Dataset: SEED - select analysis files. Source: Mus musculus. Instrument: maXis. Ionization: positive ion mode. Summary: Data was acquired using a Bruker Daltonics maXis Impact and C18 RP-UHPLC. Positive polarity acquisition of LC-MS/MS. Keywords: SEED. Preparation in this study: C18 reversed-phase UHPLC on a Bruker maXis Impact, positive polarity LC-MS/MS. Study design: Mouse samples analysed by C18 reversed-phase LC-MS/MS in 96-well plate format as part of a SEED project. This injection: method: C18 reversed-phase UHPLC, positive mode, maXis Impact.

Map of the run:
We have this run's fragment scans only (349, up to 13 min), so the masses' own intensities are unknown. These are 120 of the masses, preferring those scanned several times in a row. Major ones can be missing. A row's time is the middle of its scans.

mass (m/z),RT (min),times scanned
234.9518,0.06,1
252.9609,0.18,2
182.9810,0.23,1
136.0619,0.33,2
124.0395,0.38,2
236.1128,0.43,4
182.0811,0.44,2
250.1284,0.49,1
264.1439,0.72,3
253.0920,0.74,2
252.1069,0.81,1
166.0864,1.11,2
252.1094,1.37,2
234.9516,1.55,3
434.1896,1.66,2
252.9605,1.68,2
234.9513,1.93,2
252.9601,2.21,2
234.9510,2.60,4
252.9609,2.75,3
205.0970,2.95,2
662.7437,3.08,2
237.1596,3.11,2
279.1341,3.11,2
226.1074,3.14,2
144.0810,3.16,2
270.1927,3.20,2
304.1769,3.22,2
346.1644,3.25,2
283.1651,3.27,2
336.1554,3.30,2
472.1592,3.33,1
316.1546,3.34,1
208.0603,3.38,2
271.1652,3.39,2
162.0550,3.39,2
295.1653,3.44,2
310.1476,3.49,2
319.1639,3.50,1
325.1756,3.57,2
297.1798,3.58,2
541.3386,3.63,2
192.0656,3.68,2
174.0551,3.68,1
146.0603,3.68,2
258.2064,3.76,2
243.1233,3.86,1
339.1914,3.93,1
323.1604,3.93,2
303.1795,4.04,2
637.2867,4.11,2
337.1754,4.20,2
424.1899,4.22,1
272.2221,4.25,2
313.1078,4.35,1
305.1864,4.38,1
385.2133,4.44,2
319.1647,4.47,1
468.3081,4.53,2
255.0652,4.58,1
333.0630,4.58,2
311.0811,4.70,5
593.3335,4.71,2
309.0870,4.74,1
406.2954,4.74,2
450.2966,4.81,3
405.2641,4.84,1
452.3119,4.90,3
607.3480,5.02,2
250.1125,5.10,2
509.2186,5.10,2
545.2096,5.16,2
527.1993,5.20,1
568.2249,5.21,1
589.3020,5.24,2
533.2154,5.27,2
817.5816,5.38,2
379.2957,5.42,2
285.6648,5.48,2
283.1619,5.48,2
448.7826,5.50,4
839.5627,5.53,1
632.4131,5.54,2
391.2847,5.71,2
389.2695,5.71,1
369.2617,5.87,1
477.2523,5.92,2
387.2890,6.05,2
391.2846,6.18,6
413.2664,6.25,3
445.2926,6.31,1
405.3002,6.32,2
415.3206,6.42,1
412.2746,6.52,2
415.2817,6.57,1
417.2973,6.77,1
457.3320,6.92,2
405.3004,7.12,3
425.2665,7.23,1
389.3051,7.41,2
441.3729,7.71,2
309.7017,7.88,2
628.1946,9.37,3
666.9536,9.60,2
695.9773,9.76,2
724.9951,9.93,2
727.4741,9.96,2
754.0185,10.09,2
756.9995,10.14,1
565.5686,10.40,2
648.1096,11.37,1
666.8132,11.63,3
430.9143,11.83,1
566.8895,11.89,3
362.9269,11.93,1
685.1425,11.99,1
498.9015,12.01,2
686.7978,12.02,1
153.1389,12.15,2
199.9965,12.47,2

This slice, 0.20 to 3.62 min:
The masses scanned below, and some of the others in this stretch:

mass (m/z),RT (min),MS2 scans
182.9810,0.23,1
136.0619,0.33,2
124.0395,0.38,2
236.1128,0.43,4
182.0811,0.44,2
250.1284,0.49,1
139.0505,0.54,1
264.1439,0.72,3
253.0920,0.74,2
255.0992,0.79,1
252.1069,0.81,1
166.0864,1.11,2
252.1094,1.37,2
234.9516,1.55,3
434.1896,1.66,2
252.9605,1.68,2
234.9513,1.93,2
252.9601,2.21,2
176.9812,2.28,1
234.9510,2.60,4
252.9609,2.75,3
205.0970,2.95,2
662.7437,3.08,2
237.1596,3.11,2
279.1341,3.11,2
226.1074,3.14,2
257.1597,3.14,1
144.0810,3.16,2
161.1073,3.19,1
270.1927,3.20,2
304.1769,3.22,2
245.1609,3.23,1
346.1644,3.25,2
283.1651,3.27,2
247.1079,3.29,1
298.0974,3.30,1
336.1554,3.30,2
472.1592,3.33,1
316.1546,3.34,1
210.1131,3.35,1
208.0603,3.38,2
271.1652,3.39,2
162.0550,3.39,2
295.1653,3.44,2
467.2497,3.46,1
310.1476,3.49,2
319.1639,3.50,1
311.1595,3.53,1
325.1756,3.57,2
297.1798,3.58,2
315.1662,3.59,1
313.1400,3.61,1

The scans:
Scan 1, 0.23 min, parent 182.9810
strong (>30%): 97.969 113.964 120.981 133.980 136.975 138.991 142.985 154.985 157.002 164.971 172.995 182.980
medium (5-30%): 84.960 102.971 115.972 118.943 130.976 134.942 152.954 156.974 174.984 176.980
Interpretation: Likely inorganic or metal-containing ion. Confidence 0.80.

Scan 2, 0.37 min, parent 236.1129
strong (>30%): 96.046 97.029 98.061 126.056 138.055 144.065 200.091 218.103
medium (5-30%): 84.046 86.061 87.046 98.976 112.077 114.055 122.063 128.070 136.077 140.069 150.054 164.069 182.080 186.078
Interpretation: [M+H]+ of C9H17NO6; a weak lead is Methyl 2-acetamido-2-deoxy-glucopyranoside, COC1OC(CO)C(O)C(O)C1NC(C)=O or something close to it. Confidence 0.70. Class: Organooxygen compounds. A better scan would help confirm this.
Peak assignments:
- 97.029 C5H5O2+
- 98.061 C5H8NO+ loss of C4H10O5
- 114.055 C5H8NO2+ loss of C4H10O4
- 126.056 C6H8NO2+
- 138.055 C7H8NO2+
- 144.065 C6H10NO3+ loss of C3H8O3
- 150.054 C8H8NO2+
- 200.091 C9H14NO4+ loss of 2 H2O
- 218.103 C9H16NO5+ loss of H2O
Possible structures for C9H17NO6 [M+H]+ (probability):
- Methyl 2-acetamido-2-deoxy-glucopyranoside, COC1OC(CO)C(O)C(O)C1NC(C)=O, p=0.48
- COC1C(O)C(CO)OC(O)C1NC(C)=O, p=0.10
- none of these, p=0.42

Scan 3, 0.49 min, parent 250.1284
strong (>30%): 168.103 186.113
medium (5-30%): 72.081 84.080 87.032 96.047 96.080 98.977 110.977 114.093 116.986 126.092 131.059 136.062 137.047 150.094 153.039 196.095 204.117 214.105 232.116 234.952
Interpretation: Ion C10H20NO6+, likely [M+H]+ of C10H19NO6; structure open. A better scan would help confirm this. Confidence 0.87.
Peak assignments:
- 72.081 C4H10N+ loss of C6H10O6
- 84.080 C5H10N+ loss of C5H10O6
- 96.080 C6H10N+ loss of C4H10O6
- 126.092 C7H12NO+ loss of C3H8O5
- 137.047 C7H7NO2+•
- 153.039 C4H9O6+ loss of C6H11N
- 168.103 C9H14NO2+
- 186.113 C9H16NO3+ loss of CH2O2 + H2O

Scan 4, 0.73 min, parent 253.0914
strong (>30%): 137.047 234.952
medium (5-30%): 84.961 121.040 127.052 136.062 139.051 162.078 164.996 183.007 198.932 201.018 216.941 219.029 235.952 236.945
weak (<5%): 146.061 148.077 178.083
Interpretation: Fragments with one fitting formula: 162.078 C7H8N5+, 139.051 C6H7N2O2+.

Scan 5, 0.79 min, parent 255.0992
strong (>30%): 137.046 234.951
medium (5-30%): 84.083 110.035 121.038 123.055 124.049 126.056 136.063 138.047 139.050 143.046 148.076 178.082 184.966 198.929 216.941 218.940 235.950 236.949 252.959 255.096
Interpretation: Ion formula probably C11H15N2O5+. Some main peaks are unassigned, so the spectrum may be mixed.

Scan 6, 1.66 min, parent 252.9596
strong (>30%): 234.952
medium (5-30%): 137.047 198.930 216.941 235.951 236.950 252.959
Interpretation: Likely inorganic or metal-containing ion. Confidence 0.80.

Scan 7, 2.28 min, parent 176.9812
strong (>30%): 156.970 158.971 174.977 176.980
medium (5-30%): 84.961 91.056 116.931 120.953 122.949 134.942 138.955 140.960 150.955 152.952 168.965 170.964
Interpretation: Likely inorganic or metal-containing ion. Confidence 0.80.

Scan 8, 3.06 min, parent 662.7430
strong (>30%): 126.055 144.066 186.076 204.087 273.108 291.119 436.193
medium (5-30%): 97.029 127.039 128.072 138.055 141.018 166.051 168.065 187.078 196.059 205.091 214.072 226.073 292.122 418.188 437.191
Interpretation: Fragments with one fitting formula: 144.066 C6H10NO3+, 128.072 C6H10NO2+, 126.055 C6H8NO2+, 97.029 C5H5O2+.

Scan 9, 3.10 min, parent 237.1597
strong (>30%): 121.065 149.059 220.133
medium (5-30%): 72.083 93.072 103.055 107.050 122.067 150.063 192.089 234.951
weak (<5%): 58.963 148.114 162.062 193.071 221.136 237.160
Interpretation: Tentative formulas, best first: C13H21N2O2+ 0.86. If right, neutral C13H20N2O2, [M+H]+. Assuming C13H21N2O2+: fragments: 220.133 C13H18NO2+, 149.059 C9H9O2+, 121.065 C8H9O+, 107.050 C7H7O+, 103.055 C8H7+. Losses from the precursor: NH3 to 220.133.

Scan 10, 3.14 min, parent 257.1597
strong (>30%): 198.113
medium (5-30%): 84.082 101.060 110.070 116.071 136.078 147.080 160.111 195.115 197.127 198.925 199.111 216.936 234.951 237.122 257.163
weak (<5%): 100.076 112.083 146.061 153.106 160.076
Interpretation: Ion formula probably C11H21N4O3+. A better scan would help confirm this. Confidence 0.63.
Peak assignments:
- 84.082 C5H10N+ loss of C6H11N3O3
- 100.076 C5H10NO+ loss of C6H11N3O2
- 101.060 C5H9O2+ loss of C6H12N4O
- 116.071 C5H10NO2+ loss of C6H11N3O
- 160.076 C10H10NO+
- 198.113 C10H16NO3+ loss of CH5N3
- 257.163 C11H21N4O3+ precursor
Possible structures for C11H20N4O3 [M+H]+ (probability):
- N=C(N)NCCCCC(=O)N1CCCC1C(=O)O (in silico), p=0.11
- none of these, p=0.89

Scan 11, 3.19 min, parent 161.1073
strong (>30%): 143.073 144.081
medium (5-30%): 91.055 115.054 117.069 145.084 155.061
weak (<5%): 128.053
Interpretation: [M+H]+ of C10H12N2, probably Tryptamine, NCCc1c[nH]c2ccccc12. Confidence 0.83. Class: Indoles and derivatives.
Peak assignments:
- 91.055 C7H7+ loss of C3H6N2
- 115.054 C9H7+ loss of CH6N2
- 143.073 C10H9N+•
- 144.081 C10H10N+ loss of NH3
Possible structures for C10H12N2 [M+H]+ (probability):
- Tryptamine, NCCc1c[nH]c2ccccc12, p=0.83
- none of these, p=0.17

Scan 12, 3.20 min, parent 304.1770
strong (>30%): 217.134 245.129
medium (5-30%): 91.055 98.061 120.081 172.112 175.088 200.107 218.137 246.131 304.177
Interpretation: [M+H]+ of C15H21N5O2; a weak lead is N=C(N)NCCCC1NC(=O)C(Cc2ccccc2)NC1=O or something close to it. Confidence 0.52. Class: Carboxylic acids and derivatives.
Peak assignments:
- 91.055 C7H7+
- 98.061 C5H8NO+
- 120.081 C8H10N+ loss of C7H12N4O2
- 172.112 C12H14N+ loss of C3H8N4O2
- 175.088 C10H11N2O+ loss of C5H11N3O
- 200.107 C13H14NO+ loss of C2H8N4O
- 217.134 C13H17N2O+ loss of C2H5N3O
- 245.129 C14H17N2O2+ loss of CH5N3
- 304.177 C15H22N5O2+ precursor
Possible structures for C15H21N5O2 [M+H]+ (probability):
- N=C(N)NCCCC1NC(=O)C(Cc2ccccc2)NC1=O, p=0.46
- none of these, p=0.54

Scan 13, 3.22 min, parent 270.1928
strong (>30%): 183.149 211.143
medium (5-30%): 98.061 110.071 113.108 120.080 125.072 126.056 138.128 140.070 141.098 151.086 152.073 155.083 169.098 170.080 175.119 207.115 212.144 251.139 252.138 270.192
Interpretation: Ion formula probably C12H24N5O2+. Confidence 0.59.
Peak assignments:
- 98.061 C5H8NO+ loss of C7H16N4O
- 110.071 C5H8N3+ loss of C7H16N2O2
- 113.108 C6H13N2+ loss of C6H11N3O2
- 126.056 C6H8NO2+ loss of C6H16N4
- 138.128 C9H16N+ loss of C3H8N4O2
- 151.086 C8H11N2O+ loss of C4H13N3O
- 169.098 C8H13N2O2+ loss of C4H11N3
- 175.119 C6H15N4O2+ loss of C6H9N
- 183.149 C10H19N2O+ loss of C2H5N3O
- 211.143 C9H17N5O+•
- 270.192 C12H24N5O2+ precursor
Possible structures for C12H23N5O2 [M+H]+ (probability):
- cyclo(L-Leu-Arg), CC(C)CC1NC(=O)C(CCCNC(=N)N)NC1=O, p=0.40
- none of these, p=0.60

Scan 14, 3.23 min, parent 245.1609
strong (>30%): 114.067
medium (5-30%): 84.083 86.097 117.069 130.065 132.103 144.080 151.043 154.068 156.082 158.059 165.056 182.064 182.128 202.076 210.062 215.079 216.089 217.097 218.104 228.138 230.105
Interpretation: Fragments with one fitting formula: 114.067 C4H8N3O+, 86.097 C5H12N+. Possible markers: 86.097 (leucine or isoleucine immonium).

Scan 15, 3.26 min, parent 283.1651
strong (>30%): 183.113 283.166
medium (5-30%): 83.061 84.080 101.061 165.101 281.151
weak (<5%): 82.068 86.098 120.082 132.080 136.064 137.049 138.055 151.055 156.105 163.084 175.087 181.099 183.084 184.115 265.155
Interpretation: Ion formula probably C14H23N2O4+. A better scan would help confirm this. Confidence 0.69.
Peak assignments:
- 83.061 C4H7N2+
- 84.080 C5H10N+ loss of C9H13NO4
- 120.082 C8H10N+ loss of C6H13NO4
- 138.055 C7H8NO2+ loss of C7H15NO2
- 151.055 C12H7+
- 183.113 C9H15N2O2+ loss of C5H8O2
- 265.155 C14H21N2O3+ loss of H2O
- 283.166 C14H23N2O4+ precursor

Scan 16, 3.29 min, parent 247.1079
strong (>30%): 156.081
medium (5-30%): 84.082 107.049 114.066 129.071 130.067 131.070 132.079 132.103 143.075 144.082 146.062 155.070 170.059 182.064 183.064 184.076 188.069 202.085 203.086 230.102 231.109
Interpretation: Ion formula probably C13H15N2O3+. This spectrum alone may not be enough to confirm it. Confidence 0.73.
Peak assignments:
- 107.049 C7H7O+ loss of C6H8N2O2
- 129.071 C10H9+ loss of C3H6N2O3
- 131.070 C6H11O3+ loss of C7H4N2
- 144.082 C10H10N+ loss of C3H5NO3
- 155.070 C8H11O3+ loss of C5H4N2
- 156.081 C11H10N+ loss of C2H5NO3
- 184.076 C12H10NO+ loss of CH5NO2

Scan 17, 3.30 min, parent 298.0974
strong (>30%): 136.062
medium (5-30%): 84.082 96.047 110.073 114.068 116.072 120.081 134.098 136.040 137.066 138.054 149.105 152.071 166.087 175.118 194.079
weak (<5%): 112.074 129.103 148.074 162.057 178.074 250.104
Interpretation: Ion formula probably C11H16N5O3S+. A better scan would help confirm this. Confidence 0.73.
Peak assignments:
- 84.082 C5H10N+
- 116.072 C5H10NO2+ loss of C6H6N4OS
- 120.081 C8H10N+ loss of C3H6N4O3S
- 129.103 C6H13N2O+ loss of C5H3N3O2S
- 136.040 C7H6NO2+ loss of C4H10N4OS
- 136.062 C5H6N5+ loss of C6H10O3S
- 152.071 C8H10NO2+ loss of C3H6N4OS
- 166.087 C9H12NO2+ loss of C2H4N4OS
Possible structures for C11H15N5O3S [M+H]+ (probability):
- 5'-methylthioadenosine, CSCC1OC(n2cnc3c(N)ncnc32)C(O)C1O, p=0.10
- CSC1C(O)C(CO)OC1n1cnc2c(N)ncnc21, p=0.06
- none of these, p=0.84

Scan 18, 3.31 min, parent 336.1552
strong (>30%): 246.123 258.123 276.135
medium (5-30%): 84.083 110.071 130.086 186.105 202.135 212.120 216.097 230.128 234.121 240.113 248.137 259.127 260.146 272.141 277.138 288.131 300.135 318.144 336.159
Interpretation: Ion C16H22N3O5+, likely [M+H]+ of C16H21N3O5; structure open. Confidence 0.83.
Peak assignments:
- 110.071 C5H8N3+
- 130.086 C6H12NO2+
- 212.120 C15H16O+•
- 240.113 C14H14N3O+
- 258.123 C14H16N3O2+ loss of C2H6O3
- 272.141 C15H18N3O2+ loss of CH2O2 + H2O
- 276.135 C14H18N3O3+ loss of C2H4O2
- 300.135 C16H18N3O3+ loss of 2 H2O
- 336.159 C16H22N3O5+ precursor

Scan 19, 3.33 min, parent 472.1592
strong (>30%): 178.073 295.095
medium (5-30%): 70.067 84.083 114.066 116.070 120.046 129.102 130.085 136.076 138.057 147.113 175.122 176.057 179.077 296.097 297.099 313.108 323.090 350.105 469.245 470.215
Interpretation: Fragments with one fitting formula: 147.113 C6H15N2O2+, 136.076 C8H10NO+, 116.070 C5H10NO2+, 114.066 C4H8N3O+.

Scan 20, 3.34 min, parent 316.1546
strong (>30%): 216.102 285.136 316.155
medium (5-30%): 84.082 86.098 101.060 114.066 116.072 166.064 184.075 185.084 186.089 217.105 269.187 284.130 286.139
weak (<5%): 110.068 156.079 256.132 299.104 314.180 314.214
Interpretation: Tentative formulas, best first: C18H22NO4+ 0.92. Assuming C18H22NO4+: peaks explained: 284.130 C17H18NO3+, 216.102 C13H14NO2+, 184.075 C12H10NO+, 116.072 C5H10NO2+, 101.060 C5H9O2+, 86.098 C5H12N+. Losses from the precursor: CH4O to 284.130.

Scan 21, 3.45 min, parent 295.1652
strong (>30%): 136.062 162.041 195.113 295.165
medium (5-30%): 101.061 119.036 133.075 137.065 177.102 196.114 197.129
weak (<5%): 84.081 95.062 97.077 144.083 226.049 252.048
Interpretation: Composition C15H23N2O4+; not identified further. Confidence 0.97. Class: Carboxylic acids and derivatives. A better scan would help confirm this.
Peak assignments:
- 84.081 C5H10N+
- 97.077 C5H9N2+ loss of C10H14O4
- 101.061 C5H9O2+ loss of C10H14N2O2
- 133.075 C8H9N2+ loss of C7H14O4
- 177.102 C10H13N2O+ loss of C5H10O3
- 195.113 C10H15N2O2+ loss of C5H8O2
- 197.129 C10H17N2O2+ loss of C5H6O2
- 295.165 C15H23N2O4+ precursor

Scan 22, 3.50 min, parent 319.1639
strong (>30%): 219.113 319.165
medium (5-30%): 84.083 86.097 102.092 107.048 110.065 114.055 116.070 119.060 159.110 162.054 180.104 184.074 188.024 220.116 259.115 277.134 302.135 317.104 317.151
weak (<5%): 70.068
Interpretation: Ion formula probably C15H24N2NaO4+. A better scan would help confirm this. Confidence 0.75.
Peak assignments:
- 86.097 C5H12N+
- 102.092 C5H12NO+
- 107.048 C5H8NaO+
- 114.055 C5H8NO2+
- 116.070 C5H10NO2+
- 119.060 C7H7N2+
- 162.054 C7H9NNaO2+ loss of C8H15NO2
- 219.113 C12H15N2O2+
- 319.165 C15H24N2NaO4+ precursor

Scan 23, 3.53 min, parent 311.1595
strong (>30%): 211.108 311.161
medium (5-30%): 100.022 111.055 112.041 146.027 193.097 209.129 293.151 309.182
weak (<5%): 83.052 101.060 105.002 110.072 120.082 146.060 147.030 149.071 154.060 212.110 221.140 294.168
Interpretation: Losses from the precursor: H2O to 293.151. Fragments with one fitting formula: 120.082 C8H10N+, 111.055 C5H7N2O+, 101.060 C5H9O2+.

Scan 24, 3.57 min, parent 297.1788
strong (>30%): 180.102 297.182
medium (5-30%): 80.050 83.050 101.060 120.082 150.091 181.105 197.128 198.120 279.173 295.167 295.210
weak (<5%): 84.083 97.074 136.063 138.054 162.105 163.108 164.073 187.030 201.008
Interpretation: Fragments with one fitting formula: 163.108 C6H15N2O3+, 101.060 C5H9O2+, 80.050 C5H6N+.

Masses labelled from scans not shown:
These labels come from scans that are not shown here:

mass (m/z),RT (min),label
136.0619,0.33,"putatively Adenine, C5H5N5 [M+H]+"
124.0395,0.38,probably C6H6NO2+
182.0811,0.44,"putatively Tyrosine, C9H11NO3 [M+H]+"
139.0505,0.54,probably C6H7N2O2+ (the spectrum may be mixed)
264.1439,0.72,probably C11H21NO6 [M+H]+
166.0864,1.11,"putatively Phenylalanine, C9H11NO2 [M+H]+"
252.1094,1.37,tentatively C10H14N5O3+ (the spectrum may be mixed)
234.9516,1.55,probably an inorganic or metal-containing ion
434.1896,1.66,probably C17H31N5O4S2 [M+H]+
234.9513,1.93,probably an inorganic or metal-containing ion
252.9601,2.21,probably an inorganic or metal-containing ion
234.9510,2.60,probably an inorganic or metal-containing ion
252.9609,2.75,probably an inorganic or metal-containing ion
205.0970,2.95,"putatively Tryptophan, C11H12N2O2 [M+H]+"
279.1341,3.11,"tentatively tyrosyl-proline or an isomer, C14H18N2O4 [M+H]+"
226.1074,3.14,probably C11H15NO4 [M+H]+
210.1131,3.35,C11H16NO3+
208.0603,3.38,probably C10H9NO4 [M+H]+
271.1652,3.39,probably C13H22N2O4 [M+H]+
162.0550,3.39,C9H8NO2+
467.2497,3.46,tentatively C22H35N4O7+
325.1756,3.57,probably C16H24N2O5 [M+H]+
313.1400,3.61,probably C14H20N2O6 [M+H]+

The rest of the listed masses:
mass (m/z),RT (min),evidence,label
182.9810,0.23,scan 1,probably an inorganic or metal-containing ion
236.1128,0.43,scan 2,"tentatively Methyl 2-acetamido-2-deoxy-glucopyranoside or an isomer, C9H17NO6 [M+H]+"
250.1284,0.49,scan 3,probably C10H19NO6 [M+H]+
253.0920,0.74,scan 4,unknown
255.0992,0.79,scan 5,tentatively C11H15N2O5+ (the spectrum may be mixed)
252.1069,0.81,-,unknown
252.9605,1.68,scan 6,probably an inorganic or metal-containing ion
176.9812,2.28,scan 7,probably an inorganic or metal-containing ion
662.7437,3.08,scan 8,unknown
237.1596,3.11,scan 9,unknown
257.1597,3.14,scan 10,tentatively C11H21N4O3+
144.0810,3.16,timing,probably [M+H-NH3]+ of the molecule that gives 161.1073 (likely Tryptamine)
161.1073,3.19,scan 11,"likely Tryptamine, C10H12N2 [M+H]+"
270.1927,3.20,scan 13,tentatively C12H24N5O2+
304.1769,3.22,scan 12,"tentatively N=C(N)NCCCC1NC(=O)C(Cc2ccccc2)NC1=O or an isomer, C15H21N5O2 [M+H]+"
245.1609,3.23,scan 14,unknown
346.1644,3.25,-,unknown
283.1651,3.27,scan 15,tentatively C14H23N2O4+
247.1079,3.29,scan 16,tentatively C13H15N2O3+
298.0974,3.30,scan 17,tentatively C11H16N5O3S+
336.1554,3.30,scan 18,probably C16H21N3O5 [M+H]+
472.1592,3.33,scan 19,unknown
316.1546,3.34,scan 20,unknown
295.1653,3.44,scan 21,probably C15H23N2O4+
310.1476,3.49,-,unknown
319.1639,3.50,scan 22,tentatively C15H24N2NaO4+
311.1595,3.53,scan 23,unknown
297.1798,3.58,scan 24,unknown
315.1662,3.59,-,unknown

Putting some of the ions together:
- At 3.19 min, 2 masses probably come from one molecule, likely Tryptamine (C10H12N2): 161.1073 [M+H]+ and 144.0810 [M+H-NH3]+.